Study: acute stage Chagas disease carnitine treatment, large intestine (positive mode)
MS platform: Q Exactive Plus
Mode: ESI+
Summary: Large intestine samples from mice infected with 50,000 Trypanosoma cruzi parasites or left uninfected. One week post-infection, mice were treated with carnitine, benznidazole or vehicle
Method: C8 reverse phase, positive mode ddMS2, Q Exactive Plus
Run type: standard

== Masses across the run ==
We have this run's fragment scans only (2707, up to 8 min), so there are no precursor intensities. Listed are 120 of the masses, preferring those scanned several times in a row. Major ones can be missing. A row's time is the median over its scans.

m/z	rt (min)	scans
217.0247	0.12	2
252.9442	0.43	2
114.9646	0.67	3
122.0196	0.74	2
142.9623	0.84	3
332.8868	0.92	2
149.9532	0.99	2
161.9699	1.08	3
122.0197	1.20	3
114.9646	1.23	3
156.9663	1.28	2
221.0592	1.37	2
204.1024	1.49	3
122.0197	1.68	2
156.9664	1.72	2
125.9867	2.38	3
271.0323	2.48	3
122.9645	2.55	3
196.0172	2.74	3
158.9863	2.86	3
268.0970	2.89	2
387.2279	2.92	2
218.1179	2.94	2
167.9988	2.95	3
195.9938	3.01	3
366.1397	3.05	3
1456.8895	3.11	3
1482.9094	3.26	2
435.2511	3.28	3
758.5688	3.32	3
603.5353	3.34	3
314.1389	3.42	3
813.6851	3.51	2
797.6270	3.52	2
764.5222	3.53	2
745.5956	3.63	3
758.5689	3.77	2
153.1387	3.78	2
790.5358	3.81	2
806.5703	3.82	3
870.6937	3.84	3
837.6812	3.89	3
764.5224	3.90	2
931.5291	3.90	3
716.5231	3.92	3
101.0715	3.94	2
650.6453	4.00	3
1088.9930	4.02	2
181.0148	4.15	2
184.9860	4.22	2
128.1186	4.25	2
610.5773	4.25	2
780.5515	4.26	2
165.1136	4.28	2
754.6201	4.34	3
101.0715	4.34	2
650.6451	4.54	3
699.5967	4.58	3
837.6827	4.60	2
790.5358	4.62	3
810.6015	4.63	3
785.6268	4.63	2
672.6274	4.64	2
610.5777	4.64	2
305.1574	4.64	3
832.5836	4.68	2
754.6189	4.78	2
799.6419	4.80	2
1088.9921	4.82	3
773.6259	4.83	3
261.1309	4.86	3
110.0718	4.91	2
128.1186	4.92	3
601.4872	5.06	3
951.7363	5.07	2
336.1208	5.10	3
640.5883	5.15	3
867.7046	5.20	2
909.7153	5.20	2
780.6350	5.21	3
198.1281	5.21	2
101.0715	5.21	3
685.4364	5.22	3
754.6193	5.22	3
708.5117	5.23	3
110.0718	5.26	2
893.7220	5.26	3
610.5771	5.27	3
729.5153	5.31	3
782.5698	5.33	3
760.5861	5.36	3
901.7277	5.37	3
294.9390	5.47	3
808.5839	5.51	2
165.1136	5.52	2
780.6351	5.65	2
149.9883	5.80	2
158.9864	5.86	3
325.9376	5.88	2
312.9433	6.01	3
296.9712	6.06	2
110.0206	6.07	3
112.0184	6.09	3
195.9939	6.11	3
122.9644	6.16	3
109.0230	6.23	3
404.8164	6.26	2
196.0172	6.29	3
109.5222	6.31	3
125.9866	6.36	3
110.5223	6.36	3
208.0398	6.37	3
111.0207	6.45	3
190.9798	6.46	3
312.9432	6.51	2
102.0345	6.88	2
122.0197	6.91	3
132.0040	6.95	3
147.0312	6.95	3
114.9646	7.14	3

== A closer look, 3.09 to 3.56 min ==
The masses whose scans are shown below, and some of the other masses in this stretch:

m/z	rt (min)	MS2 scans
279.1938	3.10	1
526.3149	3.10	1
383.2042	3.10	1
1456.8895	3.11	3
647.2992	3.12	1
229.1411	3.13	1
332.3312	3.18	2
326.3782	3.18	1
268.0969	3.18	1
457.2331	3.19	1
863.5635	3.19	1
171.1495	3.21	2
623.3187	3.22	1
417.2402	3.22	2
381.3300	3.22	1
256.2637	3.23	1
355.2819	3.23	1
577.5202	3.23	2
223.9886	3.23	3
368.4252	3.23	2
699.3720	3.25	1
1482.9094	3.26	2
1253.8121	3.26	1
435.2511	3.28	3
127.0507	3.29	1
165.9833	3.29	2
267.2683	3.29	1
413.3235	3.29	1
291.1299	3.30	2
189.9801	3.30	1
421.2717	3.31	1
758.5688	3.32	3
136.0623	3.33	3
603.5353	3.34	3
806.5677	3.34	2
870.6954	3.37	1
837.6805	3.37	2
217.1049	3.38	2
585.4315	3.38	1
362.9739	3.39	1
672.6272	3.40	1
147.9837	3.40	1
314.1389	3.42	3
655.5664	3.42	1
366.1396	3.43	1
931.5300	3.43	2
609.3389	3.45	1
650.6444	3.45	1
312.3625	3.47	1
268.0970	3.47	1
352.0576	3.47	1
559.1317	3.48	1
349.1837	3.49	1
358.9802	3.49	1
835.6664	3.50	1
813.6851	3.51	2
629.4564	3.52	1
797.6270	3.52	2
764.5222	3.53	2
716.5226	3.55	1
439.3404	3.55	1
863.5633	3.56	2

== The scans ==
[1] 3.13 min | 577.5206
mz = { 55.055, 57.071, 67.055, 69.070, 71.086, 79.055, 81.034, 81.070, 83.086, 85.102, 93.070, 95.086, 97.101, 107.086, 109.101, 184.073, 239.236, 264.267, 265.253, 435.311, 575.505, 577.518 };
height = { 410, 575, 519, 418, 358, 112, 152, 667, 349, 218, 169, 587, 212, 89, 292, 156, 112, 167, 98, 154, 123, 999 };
Assigned ions: 95.086 C7H11+, 81.070 C6H9+, 67.055 C5H7+, 57.071 C4H9+. Ion formula probably C37H69O4+.

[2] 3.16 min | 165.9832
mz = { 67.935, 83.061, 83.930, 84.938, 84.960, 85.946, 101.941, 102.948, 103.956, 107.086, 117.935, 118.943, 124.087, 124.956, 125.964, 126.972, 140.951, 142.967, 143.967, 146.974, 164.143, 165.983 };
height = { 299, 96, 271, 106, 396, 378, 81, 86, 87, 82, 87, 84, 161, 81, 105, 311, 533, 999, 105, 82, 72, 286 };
Reads as inorganic or metal-containing ion. This scan alone may not settle the call.

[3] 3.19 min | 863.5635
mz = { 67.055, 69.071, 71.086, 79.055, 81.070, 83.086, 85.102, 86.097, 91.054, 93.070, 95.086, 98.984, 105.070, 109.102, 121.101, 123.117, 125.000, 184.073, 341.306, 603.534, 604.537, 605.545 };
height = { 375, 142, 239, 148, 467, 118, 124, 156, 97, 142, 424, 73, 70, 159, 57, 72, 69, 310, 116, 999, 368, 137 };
Small ions: 109.102 C8H13+, 95.086 C7H11+, 81.070 C6H9+, 71.086 C5H11+, 67.055 C5H7+.

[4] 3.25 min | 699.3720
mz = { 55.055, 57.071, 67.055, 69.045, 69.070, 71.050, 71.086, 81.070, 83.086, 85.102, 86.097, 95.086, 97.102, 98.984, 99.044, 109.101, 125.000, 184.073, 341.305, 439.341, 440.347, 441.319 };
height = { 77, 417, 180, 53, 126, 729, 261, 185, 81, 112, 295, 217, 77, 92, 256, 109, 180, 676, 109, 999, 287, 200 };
Small ions: 99.044 C5H7O2+, 95.086 C7H11+, 86.097 C5H12N+, 71.086 C5H11+, 71.050 C4H7O+. Tentative formulas, best first: C41H49F2N4O4+, score 0.48.

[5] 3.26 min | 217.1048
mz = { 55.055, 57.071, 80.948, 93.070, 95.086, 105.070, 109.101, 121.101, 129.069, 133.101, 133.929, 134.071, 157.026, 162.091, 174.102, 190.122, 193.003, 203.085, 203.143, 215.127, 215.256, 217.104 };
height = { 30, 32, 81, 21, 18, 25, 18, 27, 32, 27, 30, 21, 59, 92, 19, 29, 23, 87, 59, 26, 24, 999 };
Small ions: 133.101 C10H13+, 105.070 C8H9+, 93.070 C7H9+, 55.055 C4H7+.

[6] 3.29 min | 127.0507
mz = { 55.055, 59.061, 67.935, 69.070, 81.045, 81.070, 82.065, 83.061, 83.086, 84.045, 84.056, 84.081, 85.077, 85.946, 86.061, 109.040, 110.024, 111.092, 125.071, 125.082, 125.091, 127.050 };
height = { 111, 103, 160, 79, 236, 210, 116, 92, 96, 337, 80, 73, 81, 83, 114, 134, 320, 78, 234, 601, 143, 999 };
Precursor loses NH3 to 110.024, H2O to 109.040, HNCO to 84.045, CH2O2 to 81.045. Assigned product ions: 110.024 C5H4NO2+, 84.045 C4H6NO+. Likely formula C5H6N2O2 ([M+H]+, ion C5H7N2O2+).

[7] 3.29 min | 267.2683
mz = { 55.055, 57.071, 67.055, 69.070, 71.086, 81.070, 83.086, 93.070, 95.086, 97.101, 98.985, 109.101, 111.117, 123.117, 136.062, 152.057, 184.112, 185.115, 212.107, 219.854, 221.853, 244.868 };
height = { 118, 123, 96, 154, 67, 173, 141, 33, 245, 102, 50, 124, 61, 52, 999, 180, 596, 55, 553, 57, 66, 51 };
Fragment formulas: 95.086 C7H11+, 81.070 C6H9+. Ion formula C18H35O+; adduct and structure open. Some main peaks are unassigned, so the spectrum may be mixed.

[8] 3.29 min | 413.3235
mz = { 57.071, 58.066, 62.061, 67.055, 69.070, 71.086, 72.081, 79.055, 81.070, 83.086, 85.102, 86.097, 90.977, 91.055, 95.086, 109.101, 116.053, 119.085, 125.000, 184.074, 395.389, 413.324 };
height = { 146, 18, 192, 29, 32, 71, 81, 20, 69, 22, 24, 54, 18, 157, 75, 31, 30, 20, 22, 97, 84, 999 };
Small ions: 95.086 C7H11+, 91.055 C7H7+, 72.081 C4H10N+, 71.086 C5H11+, 62.061 C2H8NO+. Commonly read as 91.055 (benzyl or tropylium), though other structures fit.

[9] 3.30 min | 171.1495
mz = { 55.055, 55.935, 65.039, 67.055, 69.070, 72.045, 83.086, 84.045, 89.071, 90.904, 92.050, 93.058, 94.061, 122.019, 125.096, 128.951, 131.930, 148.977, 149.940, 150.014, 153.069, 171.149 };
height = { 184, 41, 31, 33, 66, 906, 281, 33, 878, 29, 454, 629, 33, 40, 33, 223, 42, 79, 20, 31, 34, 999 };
Fragments: 89.071 C3H9N2O+, 72.045 C3H6NO+. Likely formula C9H18N2O ([M+H]+, ion C9H19N2O+).
Candidates for C9H18N2O [M+H]+, with the chance of each:
  3-Cyclohexyl-1,1-dimethylurea, CN(C)C(=O)NC1CCCCC1 0.31
  other 0.69

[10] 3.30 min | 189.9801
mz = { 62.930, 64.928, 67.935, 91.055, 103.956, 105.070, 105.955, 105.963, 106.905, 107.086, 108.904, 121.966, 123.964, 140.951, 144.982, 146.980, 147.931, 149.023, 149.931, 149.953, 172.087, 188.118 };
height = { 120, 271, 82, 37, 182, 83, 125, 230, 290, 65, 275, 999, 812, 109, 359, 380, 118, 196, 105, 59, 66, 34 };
Reads as inorganic or metal-containing ion.

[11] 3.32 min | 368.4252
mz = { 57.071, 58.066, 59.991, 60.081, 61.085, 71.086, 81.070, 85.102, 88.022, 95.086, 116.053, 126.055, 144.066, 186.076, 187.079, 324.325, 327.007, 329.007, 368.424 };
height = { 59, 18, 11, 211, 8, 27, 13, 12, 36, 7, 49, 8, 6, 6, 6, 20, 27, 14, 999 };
Assigned ions: 71.086 C5H11+, 60.081 C3H10N+, 57.071 C4H9+. Likely formula C25H54N ([M]+, ion C25H54N+). Likely class: Organonitrogen compounds.
Candidates for C25H54N [M]+, with the chance of each:
  docosyl(trimethyl)azanium, CCCCCCCCCCCCCCCCCCCCCC[N+](C)(C)C 0.52
  other 0.48

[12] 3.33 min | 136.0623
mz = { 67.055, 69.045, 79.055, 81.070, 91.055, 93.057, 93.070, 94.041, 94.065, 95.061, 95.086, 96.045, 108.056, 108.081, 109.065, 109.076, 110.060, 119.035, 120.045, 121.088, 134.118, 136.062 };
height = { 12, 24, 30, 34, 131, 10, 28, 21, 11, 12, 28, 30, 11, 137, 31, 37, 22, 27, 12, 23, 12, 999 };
Precursor loses NH3 to 119.035. Ion formula C5H6N5+; adduct and structure open. This scan alone may not settle the call.

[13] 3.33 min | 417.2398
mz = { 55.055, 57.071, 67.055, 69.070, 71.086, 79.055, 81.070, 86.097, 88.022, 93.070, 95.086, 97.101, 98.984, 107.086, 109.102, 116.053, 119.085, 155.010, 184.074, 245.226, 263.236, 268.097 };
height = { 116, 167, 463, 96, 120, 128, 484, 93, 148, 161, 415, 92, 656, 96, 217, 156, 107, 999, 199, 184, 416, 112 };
Assigned ions: 155.010 C3H8O5P+, 98.984 H4O4P+. Ion formula probably C21H38O6P+.
Candidates for C21H37O6P [M+H]+, with the chance of each:
  CPA(18:2(9Z,12Z)/0:0), CCCCCC=CCC=CCCCCCCCC(=O)OCC1COP(=O)(O)O1 0.43
  other 0.57

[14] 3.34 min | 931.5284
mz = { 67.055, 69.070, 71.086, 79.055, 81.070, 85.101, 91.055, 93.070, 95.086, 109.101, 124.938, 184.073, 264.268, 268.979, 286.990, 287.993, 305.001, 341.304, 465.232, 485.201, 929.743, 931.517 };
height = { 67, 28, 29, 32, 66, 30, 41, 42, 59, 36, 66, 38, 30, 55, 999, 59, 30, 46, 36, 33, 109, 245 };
Small ions: 95.086 C7H11+, 81.070 C6H9+, 67.055 C5H7+.

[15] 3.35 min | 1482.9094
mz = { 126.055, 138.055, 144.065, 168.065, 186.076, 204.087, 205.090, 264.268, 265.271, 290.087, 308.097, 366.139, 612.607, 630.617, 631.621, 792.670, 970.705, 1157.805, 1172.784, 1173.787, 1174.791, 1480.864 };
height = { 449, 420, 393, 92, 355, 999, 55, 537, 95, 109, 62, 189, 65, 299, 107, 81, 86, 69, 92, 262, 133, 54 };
Assigned ions: 366.139 C14H24NO10+, 204.087 C8H14NO5+, 186.076 C8H12NO4+, 144.065 C6H10NO3+, 138.055 C7H8NO2+, 126.055 C6H8NO2+. Likely formula C73H131N3O27 ([M+H]+, ion C73H132N3O27+).

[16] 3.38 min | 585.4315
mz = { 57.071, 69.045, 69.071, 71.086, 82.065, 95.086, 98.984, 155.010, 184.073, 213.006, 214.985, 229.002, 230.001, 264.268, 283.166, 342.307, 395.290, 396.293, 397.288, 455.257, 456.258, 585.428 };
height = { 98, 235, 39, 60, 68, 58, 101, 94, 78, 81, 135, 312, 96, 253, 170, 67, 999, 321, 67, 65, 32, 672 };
Small ions: 95.086 C7H11+, 82.065 C5H8N+, 71.086 C5H11+, 69.045 C3H5N2+, 57.071 C4H9+.

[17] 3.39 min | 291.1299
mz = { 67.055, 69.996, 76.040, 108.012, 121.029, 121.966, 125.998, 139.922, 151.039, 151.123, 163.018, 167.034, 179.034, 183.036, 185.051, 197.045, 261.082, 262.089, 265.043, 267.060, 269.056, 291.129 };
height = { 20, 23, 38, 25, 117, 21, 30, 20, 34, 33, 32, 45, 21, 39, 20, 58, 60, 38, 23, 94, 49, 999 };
Probably not a sample metabolite as such: calcium adduct ion, CaC10H25N3O2S+.

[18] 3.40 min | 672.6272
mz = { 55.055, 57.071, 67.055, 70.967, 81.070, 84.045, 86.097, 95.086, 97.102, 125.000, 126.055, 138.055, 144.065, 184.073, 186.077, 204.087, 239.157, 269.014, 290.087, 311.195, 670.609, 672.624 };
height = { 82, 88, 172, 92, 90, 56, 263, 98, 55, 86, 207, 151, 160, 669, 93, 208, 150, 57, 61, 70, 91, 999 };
Small ions: 144.065 C6H10NO3+, 126.055 C6H8NO2+, 95.086 C7H11+, 86.097 C5H12N+, 67.055 C5H7+.

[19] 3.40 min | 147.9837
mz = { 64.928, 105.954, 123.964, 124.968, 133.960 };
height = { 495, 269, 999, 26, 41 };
Reads as inorganic or metal-containing ion.

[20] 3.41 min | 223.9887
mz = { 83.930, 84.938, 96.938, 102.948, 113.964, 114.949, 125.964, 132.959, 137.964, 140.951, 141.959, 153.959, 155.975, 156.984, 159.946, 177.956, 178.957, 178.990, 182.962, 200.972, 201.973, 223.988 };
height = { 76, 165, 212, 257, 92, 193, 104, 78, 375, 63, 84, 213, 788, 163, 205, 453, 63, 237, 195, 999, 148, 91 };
Reads as inorganic or metal-containing ion.

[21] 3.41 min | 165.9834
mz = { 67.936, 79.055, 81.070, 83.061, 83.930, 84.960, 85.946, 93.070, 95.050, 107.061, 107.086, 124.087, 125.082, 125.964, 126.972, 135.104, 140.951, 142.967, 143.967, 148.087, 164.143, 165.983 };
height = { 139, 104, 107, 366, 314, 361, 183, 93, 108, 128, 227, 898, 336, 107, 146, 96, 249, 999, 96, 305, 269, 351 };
Probably not a sample metabolite as such: chromium adduct ion, CrC4H6N2O2+.

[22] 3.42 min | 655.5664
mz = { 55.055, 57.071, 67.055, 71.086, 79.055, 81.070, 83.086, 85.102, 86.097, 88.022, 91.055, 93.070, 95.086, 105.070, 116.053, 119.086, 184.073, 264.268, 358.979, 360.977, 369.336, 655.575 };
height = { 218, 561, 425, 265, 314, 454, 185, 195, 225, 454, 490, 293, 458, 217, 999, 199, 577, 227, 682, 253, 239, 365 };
Small ions: 95.086 C7H11+, 91.055 C7H7+, 81.070 C6H9+, 67.055 C5H7+, 57.071 C4H9+. Commonly read as 91.055 (benzyl or tropylium), though other structures fit.

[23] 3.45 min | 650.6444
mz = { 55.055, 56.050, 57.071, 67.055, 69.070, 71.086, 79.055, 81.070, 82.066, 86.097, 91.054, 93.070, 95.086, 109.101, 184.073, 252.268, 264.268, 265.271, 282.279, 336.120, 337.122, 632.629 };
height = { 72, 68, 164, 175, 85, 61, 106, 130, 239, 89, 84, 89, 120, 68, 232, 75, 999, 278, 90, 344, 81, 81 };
Fragments are those of a ceramide. Mass fits Cer 18:1;O2/24:0, C42H83NO3, as [M+H]+. Double-bond positions are not determined.

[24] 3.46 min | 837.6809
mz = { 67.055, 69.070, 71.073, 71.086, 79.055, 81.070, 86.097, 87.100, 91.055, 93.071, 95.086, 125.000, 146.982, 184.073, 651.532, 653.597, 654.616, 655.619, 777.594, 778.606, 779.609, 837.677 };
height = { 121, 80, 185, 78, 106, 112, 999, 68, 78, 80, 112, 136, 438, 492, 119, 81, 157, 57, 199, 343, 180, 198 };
Tentatively the lipid SM 42:1;O2 (C47H95N2O6P, [M+Na]+). This ion alone may not settle the call.

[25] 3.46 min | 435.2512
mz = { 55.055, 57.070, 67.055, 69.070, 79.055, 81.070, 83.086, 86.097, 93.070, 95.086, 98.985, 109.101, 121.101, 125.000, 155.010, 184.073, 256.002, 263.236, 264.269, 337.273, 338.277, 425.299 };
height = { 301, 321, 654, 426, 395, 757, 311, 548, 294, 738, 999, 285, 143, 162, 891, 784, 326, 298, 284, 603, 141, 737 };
Small ions: 95.086 C7H11+, 86.097 C5H12N+, 81.070 C6H9+, 69.070 C5H9+, 67.055 C5H7+.

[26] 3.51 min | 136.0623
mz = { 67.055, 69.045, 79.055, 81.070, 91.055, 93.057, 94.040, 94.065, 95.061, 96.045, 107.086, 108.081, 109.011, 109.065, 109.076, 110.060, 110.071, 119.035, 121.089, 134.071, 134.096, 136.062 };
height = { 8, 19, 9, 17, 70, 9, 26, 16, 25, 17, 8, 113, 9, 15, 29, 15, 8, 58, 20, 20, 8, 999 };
Precursor loses NH3 to 119.035. Ion formula probably C5H6N5+. This scan alone may not settle the call.

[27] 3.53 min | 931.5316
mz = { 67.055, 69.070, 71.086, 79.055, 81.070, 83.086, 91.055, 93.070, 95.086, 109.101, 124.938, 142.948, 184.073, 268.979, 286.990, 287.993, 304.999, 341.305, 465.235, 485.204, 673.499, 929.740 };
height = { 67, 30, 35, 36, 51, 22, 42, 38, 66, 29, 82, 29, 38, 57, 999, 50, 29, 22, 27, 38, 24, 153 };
Small ions: 95.086 C7H11+, 81.070 C6H9+, 67.055 C5H7+.

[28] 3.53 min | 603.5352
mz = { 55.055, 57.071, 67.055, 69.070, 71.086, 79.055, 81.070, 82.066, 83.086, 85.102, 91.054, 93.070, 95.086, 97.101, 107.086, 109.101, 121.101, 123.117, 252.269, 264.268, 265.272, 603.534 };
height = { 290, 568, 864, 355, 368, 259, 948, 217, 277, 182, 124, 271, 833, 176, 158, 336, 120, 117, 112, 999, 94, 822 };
Fragments: 81.070 C6H9+, 67.055 C5H7+. Ion formula C39H71O4+; adduct and structure open. Likely class: Glycerolipids.

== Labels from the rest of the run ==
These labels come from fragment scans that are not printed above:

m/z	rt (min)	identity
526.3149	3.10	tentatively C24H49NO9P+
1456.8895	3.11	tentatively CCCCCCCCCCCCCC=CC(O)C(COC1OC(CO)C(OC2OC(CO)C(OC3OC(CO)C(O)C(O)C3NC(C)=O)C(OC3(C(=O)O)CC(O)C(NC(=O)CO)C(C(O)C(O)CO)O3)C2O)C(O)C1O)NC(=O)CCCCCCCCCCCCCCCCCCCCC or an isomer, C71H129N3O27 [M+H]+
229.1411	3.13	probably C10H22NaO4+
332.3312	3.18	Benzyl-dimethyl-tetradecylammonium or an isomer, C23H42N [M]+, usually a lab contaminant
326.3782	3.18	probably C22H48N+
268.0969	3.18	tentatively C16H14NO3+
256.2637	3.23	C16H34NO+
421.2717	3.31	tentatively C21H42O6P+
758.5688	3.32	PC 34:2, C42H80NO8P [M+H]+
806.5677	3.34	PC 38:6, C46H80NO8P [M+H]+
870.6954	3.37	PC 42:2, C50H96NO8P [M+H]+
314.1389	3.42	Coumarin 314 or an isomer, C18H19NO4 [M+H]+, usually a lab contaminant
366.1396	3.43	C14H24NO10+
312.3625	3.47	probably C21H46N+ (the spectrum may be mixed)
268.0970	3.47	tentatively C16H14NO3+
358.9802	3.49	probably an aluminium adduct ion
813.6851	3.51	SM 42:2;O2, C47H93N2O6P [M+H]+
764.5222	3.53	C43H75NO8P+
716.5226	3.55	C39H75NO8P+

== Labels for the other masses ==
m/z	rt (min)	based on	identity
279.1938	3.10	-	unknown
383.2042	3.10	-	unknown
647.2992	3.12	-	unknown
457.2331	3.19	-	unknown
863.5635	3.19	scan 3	unknown
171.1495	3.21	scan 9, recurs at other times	probably C9H18N2O [M+H]+ (perhaps background, or a peak's tail)
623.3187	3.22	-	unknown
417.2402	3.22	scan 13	tentatively C21H38O6P+
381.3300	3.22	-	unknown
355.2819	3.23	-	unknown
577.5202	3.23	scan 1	tentatively C37H69O4+
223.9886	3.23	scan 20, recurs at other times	probably an inorganic or metal-containing ion (perhaps background, or a peak's tail)
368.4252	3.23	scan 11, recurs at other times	probably C25H54N [M]+ (perhaps background, or a peak's tail)
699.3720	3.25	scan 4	unknown
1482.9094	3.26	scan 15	probably C73H131N3O27 [M+H]+
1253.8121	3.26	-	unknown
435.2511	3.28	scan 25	unknown
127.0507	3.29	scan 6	probably C5H6N2O2 [M+H]+
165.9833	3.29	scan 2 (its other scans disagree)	probably an inorganic or metal-containing ion
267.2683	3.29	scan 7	probably C18H35O+ (the spectrum may be mixed)
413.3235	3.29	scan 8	unknown
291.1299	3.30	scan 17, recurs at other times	probably a calcium adduct ion (perhaps background, or a peak's tail)
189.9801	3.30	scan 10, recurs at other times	probably an inorganic or metal-containing ion (perhaps background, or a peak's tail)
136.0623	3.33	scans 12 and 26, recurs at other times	probably C5H6N5+ (perhaps background, or a peak's tail)
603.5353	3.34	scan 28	C39H71O4+
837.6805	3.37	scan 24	tentatively SM 42:1;O2, C47H95N2O6P [M+Na]+
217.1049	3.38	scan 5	unknown
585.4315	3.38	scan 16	unknown
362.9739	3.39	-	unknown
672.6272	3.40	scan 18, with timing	probably [M+Na]+ of the molecule that gives 650.6444 (Cer 18:1;O2/24:0)
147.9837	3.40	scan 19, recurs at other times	probably an inorganic or metal-containing ion (perhaps background, or a peak's tail)
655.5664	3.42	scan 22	unknown
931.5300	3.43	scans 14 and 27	unknown
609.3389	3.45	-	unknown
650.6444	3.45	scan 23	Cer 18:1;O2/24:0, C42H83NO3 [M+H]+
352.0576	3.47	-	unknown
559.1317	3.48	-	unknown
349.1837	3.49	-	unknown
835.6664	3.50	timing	probably [M+Na]+ of the molecule that gives 813.6851 (SM 42:2;O2)
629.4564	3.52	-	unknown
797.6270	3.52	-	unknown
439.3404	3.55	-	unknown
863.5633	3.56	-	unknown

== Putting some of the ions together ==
- At 3.45 min, 2 masses probably come from one molecule, Cer 18:1;O2/24:0 (C42H83NO3): 650.6444 [M+H]+ and 672.6272 [M+Na]+.
- At 3.51 min, 2 masses probably come from one molecule, SM 42:2;O2 (C47H93N2O6P): 813.6851 [M+H]+ and 835.6664 [M+Na]+.